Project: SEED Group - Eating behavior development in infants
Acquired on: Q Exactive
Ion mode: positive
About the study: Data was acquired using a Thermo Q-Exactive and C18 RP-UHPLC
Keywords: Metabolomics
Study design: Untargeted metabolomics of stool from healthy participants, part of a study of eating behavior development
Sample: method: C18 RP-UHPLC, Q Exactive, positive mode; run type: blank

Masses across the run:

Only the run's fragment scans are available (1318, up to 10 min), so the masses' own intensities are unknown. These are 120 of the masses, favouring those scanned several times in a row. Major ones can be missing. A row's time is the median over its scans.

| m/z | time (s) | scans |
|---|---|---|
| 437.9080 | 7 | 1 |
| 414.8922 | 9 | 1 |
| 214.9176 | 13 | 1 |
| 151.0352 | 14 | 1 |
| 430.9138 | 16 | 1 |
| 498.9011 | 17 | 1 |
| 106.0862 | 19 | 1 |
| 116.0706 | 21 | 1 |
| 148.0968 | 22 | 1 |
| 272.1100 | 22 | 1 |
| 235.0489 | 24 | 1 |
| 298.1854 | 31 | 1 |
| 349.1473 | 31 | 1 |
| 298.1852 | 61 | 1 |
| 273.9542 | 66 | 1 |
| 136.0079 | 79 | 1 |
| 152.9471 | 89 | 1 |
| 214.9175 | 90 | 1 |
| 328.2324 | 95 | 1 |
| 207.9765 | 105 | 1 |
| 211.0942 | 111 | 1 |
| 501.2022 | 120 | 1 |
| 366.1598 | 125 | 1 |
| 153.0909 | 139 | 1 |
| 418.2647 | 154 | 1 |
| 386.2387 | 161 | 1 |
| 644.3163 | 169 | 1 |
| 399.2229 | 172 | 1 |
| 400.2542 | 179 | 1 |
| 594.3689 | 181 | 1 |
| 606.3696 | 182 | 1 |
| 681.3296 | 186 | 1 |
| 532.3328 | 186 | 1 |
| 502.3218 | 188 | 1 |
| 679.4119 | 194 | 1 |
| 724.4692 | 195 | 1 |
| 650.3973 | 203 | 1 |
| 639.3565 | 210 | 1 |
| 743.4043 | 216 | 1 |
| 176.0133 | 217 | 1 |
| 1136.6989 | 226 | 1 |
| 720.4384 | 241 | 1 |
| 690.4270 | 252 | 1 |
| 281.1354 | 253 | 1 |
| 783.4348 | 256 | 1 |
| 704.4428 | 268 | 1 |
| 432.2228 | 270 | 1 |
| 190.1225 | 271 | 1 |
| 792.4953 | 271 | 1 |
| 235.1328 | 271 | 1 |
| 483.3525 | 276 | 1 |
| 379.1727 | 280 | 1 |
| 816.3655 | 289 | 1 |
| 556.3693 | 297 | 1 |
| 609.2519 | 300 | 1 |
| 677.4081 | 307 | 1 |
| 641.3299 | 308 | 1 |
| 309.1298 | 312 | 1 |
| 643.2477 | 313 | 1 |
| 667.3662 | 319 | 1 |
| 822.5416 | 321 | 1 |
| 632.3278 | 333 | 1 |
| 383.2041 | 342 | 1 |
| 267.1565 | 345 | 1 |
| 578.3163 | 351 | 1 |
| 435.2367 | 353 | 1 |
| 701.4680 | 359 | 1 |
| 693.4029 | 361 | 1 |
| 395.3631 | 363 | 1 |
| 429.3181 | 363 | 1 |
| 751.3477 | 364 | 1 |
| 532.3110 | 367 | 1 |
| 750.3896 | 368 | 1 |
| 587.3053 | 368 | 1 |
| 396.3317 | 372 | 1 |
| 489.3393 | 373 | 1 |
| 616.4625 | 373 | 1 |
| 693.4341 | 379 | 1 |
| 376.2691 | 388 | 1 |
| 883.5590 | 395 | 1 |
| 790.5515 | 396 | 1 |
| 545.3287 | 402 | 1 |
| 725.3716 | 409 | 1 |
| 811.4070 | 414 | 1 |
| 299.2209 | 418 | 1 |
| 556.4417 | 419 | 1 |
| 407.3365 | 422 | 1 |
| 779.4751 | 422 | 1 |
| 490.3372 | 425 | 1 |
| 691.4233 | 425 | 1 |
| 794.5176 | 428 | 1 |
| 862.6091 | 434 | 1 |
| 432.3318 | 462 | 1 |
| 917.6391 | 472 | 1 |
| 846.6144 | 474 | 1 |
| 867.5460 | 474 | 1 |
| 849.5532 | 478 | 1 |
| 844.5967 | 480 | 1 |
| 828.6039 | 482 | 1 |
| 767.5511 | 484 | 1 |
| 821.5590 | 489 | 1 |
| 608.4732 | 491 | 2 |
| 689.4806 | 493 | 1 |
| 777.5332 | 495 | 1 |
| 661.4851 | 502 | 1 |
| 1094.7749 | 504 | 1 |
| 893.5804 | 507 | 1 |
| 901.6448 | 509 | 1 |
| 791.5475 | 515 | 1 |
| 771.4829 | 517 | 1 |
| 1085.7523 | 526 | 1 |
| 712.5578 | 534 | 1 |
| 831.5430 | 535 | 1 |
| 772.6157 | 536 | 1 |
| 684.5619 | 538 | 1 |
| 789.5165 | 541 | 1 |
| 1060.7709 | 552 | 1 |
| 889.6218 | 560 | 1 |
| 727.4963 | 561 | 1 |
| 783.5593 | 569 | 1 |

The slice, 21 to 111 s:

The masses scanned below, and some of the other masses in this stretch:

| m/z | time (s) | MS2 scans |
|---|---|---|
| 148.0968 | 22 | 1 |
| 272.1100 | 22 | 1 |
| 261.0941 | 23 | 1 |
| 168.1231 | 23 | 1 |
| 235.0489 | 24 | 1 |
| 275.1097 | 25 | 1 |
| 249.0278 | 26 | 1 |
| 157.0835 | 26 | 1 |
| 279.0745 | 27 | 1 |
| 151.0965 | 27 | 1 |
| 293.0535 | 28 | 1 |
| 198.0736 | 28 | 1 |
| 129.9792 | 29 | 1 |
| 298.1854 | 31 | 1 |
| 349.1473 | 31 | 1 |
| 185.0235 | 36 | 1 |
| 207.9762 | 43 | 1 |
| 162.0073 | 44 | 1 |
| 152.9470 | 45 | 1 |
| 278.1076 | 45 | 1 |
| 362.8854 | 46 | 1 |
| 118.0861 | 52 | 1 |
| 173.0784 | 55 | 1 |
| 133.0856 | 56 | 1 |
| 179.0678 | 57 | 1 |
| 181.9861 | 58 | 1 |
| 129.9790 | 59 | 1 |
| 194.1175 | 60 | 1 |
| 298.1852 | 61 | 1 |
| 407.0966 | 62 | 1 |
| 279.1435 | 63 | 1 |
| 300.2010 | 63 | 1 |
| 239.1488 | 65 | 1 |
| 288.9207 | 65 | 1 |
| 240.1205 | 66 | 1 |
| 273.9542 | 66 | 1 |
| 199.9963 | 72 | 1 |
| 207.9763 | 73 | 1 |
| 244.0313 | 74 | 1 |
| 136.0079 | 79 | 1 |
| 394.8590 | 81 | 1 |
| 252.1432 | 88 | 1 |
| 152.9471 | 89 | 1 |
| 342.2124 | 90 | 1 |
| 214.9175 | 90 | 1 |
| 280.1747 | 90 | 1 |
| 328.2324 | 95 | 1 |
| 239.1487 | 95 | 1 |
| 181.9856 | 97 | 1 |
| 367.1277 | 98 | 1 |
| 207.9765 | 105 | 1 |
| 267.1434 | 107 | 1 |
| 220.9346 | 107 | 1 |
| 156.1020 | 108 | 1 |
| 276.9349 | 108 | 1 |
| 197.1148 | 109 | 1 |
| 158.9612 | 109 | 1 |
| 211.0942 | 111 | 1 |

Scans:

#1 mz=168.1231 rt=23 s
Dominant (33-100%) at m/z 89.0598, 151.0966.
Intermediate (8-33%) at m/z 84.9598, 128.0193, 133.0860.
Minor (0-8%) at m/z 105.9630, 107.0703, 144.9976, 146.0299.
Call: [M+NH4]+ of C6H14O4, probably Triethylene glycol, OCCOCCOCCO.
Chance of each structure for C6H14O4 [M+NH4]+: 0.80 Triethylene glycol, OCCOCCOCCO | 0.20 other
Annotated peaks: 151.0966: C6H15O4+ loss of NH3 | 107.0703: C4H11O3+ (piece *OCCOCCO) | 89.0598: C4H9O2+ (piece *CCOCCO)

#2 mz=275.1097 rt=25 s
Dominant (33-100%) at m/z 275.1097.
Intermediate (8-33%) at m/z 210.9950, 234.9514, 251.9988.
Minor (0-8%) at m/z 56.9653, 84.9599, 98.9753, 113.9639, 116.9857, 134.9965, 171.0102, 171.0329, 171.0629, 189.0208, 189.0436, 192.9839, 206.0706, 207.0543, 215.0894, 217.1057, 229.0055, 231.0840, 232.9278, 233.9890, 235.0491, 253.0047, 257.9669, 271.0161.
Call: Reads as metal adduct ion.

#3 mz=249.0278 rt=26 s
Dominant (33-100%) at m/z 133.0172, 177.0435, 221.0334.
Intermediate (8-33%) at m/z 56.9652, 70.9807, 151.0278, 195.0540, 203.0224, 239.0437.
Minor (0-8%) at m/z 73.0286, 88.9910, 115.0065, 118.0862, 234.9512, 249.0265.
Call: Likely calcium adduct ion: CaC7H13O7+.

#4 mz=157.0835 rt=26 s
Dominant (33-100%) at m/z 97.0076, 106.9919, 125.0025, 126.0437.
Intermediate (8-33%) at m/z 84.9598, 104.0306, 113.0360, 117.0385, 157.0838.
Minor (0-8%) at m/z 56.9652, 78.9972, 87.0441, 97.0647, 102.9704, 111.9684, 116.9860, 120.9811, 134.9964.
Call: Ion formula probably C6H14NaO3+. This scan alone may not settle the call. Much of the strong signal is not assigned to this ion.

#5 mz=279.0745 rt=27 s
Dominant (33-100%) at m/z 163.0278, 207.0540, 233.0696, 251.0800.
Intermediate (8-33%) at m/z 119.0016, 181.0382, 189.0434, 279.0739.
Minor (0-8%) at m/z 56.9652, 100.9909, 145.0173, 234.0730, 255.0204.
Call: Reads as metal adduct ion.

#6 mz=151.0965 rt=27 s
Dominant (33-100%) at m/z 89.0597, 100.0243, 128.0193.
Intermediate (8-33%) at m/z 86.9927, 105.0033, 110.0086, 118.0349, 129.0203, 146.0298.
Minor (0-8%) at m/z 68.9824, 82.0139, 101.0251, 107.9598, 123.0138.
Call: Appears at about the same time as scan 1, and the two masses fit one molecule, C6H14O4, as [M+NH4]+ there and [M+H]+ here. So this ion is probably C6H15O4+.

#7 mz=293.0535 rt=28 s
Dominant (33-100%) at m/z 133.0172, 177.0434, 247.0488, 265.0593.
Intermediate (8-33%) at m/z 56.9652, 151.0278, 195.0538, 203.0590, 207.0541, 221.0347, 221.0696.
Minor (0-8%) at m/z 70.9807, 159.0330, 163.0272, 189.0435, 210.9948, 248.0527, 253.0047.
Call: Likely calcium adduct ion: CaC9H17O8+.

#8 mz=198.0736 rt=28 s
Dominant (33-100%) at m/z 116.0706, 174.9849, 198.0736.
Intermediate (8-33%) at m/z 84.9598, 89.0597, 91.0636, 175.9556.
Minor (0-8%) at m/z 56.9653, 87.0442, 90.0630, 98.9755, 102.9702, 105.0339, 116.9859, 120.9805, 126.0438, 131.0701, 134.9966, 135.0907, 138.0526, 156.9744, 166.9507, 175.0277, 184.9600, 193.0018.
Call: Ion C7H13NNaO4+, likely [M+Na]+ of C7H13NO4; structure open. Another ion of the same compound would help confirm this.
Annotated peaks: 198.0736: precursor | 138.0526: C5H9NNaO2+ loss of C2H4O2 | 131.0701: C6H11O3+ loss of CH2NNaO | 116.0706: C5H10NO2+ loss of C2H3NaO2 | 105.0339: C7H5O+ | 89.0597: C4H9O2+ loss of C3H4NNaO2 | 87.0442: C4H7O2+ loss of C3H6NNaO2

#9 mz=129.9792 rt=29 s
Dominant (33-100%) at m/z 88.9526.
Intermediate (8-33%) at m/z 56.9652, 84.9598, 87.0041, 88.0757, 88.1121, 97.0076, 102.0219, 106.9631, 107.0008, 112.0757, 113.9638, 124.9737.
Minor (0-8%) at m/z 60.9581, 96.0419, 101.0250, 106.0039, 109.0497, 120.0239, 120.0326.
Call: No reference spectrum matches. No confident formula.

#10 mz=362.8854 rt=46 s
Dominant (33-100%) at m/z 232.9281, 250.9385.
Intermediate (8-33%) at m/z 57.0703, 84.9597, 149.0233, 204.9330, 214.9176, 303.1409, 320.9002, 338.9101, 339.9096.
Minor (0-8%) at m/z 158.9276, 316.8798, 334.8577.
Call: Reads as inorganic or metal-containing ion.

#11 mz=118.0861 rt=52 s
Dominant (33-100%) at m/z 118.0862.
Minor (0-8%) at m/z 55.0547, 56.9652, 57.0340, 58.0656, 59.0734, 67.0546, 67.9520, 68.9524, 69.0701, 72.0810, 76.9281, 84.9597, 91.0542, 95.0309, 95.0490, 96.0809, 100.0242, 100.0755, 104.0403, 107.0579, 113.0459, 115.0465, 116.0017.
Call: The ion is C5H12NO2+.

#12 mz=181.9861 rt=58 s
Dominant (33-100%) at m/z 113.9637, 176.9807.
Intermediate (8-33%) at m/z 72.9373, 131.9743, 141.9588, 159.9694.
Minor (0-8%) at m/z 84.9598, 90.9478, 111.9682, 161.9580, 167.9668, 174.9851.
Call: Reads as inorganic or metal-containing ion.

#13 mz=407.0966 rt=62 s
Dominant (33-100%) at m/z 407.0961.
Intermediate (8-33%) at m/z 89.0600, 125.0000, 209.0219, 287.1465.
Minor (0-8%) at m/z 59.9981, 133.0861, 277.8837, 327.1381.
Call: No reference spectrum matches. No confident formula. By mass alone: 89.0600 C4H9O2+. Commonly read as 89.0600 (polyethylene glycol unit), though other structures fit.

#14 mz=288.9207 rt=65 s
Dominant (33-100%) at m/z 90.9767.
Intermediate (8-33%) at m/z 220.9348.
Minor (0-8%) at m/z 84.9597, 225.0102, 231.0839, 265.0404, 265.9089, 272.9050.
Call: Reads as inorganic or metal-containing ion.

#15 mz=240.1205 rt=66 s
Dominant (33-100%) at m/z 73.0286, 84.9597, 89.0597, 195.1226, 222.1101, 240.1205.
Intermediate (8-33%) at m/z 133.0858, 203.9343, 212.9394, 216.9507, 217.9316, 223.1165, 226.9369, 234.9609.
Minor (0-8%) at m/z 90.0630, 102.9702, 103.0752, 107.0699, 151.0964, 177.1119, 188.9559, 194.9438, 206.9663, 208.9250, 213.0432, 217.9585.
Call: Ion C10H19NNaO4+, likely [M+Na]+ of C10H19NO4; structure open.
Annotated peaks: 240.1205: precursor | 222.1101: C10H17NNaO3+ loss of H2O | 151.0964: C6H15O4+ loss of C4H4NNa | 107.0699: C4H11O3+ loss of C6H8NNaO | 103.0752: C5H11O2+ loss of C5H8NNaO2 | 89.0597: C4H9O2+ loss of C6H10NNaO2 | 73.0286: C3H5O2+ loss of C7H14NNaO2

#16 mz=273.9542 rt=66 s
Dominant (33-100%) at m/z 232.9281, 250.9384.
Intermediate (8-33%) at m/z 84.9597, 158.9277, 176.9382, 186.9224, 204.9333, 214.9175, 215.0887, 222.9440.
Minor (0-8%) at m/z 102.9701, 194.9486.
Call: Reads as inorganic or metal-containing ion.

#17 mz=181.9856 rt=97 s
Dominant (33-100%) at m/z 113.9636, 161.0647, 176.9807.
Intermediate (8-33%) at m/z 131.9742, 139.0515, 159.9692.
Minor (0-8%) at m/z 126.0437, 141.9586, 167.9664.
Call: Reads as inorganic or metal-containing ion.

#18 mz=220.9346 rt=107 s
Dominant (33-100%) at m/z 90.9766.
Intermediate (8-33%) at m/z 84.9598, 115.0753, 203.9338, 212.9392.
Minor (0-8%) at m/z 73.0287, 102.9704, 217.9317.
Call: Reads as inorganic or metal-containing ion.

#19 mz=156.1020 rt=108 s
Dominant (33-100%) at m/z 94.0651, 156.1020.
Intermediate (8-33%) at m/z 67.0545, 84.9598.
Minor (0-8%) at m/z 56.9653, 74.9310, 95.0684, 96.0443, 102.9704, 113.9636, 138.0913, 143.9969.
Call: Ion C8H14NO2+, likely [M+H]+ of C8H13NO2; structure open.
Annotated peaks: 156.1020: precursor | 138.0913: C8H12NO+ loss of H2O | 96.0443: C5H6NO+ loss of C3H8O | 94.0651: C6H8N+ loss of C2H6O2 | 67.0545: C5H7+ loss of C3H7NO2

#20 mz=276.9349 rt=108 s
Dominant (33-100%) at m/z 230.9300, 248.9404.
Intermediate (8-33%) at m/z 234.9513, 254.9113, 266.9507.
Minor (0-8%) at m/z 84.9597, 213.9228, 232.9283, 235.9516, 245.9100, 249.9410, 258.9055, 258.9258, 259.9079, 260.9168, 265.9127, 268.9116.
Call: Reads as inorganic or metal-containing ion.

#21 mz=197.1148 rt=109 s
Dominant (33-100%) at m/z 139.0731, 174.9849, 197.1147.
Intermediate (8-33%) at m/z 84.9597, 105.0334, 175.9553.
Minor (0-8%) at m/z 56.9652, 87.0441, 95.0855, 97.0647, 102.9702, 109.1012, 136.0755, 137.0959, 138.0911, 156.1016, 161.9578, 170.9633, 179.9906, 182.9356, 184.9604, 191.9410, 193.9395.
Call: Ion formula probably C9H18NaO3+. This spectrum alone may not be enough to confirm it.

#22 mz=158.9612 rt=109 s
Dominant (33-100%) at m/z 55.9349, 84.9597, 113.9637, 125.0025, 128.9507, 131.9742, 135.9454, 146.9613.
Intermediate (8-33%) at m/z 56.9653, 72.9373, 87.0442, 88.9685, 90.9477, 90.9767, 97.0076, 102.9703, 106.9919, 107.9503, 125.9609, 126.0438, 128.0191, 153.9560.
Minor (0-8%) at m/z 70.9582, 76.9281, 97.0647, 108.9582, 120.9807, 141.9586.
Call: Reads as inorganic or metal-containing ion.

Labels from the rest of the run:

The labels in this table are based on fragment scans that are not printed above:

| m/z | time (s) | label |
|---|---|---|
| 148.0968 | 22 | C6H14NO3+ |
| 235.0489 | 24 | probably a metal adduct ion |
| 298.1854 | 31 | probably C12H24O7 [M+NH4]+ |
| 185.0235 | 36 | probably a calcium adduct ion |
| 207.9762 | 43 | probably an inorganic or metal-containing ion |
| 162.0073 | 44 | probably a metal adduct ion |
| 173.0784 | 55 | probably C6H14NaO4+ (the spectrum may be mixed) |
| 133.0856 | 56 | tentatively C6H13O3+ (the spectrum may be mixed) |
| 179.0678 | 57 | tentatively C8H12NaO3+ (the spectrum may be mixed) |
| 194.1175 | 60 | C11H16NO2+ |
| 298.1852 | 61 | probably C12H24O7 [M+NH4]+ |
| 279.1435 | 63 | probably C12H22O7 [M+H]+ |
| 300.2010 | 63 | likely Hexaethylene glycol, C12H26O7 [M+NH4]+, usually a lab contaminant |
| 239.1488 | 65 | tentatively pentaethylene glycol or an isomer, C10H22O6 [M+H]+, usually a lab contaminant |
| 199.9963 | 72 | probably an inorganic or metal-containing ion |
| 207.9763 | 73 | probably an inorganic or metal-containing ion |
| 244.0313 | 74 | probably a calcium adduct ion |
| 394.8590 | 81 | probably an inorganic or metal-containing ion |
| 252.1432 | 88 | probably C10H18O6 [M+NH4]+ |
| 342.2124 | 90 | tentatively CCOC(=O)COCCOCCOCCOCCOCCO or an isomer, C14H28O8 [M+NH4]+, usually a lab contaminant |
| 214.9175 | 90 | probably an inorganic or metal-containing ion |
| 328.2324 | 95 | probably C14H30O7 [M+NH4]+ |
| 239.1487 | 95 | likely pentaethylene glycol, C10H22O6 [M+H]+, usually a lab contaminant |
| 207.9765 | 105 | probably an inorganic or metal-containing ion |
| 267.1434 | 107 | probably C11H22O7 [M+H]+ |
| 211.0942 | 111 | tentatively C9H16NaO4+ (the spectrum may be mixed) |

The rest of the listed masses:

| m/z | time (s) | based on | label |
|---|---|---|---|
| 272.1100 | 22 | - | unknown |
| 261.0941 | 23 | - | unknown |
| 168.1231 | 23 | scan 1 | likely Triethylene glycol, C6H14O4 [M+NH4]+, usually a lab contaminant |
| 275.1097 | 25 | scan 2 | probably a metal adduct ion |
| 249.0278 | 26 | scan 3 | probably a calcium adduct ion |
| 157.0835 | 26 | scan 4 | tentatively C6H14NaO3+ (the spectrum may be mixed) |
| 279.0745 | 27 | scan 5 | probably a metal adduct ion |
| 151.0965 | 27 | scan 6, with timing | probably [M+H]+ of the molecule that gives 168.1231 (likely Triethylene glycol), usually a lab contaminant |
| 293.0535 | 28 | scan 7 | probably a calcium adduct ion |
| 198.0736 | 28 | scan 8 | probably C7H13NO4 [M+Na]+ |
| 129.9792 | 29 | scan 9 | unknown |
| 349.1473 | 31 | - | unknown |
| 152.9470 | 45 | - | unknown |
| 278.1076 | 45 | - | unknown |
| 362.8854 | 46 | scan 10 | probably an inorganic or metal-containing ion |
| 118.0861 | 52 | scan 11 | probably C5H12NO2+ |
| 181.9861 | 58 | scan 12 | probably an inorganic or metal-containing ion |
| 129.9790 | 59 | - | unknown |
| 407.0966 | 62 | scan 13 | unknown |
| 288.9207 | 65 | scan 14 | probably an inorganic or metal-containing ion |
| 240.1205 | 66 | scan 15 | probably C10H19NO4 [M+Na]+ |
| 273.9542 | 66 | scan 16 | probably an inorganic or metal-containing ion |
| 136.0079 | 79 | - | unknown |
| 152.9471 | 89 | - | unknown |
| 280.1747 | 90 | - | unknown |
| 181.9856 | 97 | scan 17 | probably an inorganic or metal-containing ion |
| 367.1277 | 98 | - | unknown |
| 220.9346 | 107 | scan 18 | probably an inorganic or metal-containing ion |
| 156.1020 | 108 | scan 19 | probably C8H13NO2 [M+H]+ |
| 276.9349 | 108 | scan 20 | probably an inorganic or metal-containing ion |
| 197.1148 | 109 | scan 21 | tentatively C9H18NaO3+ |
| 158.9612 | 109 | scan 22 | probably an inorganic or metal-containing ion |

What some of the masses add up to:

- At 23 s, 2 masses probably come from one molecule, likely Triethylene glycol (C6H14O4), usually a lab contaminant: 168.1231 [M+NH4]+ and 151.0965 [M+H]+.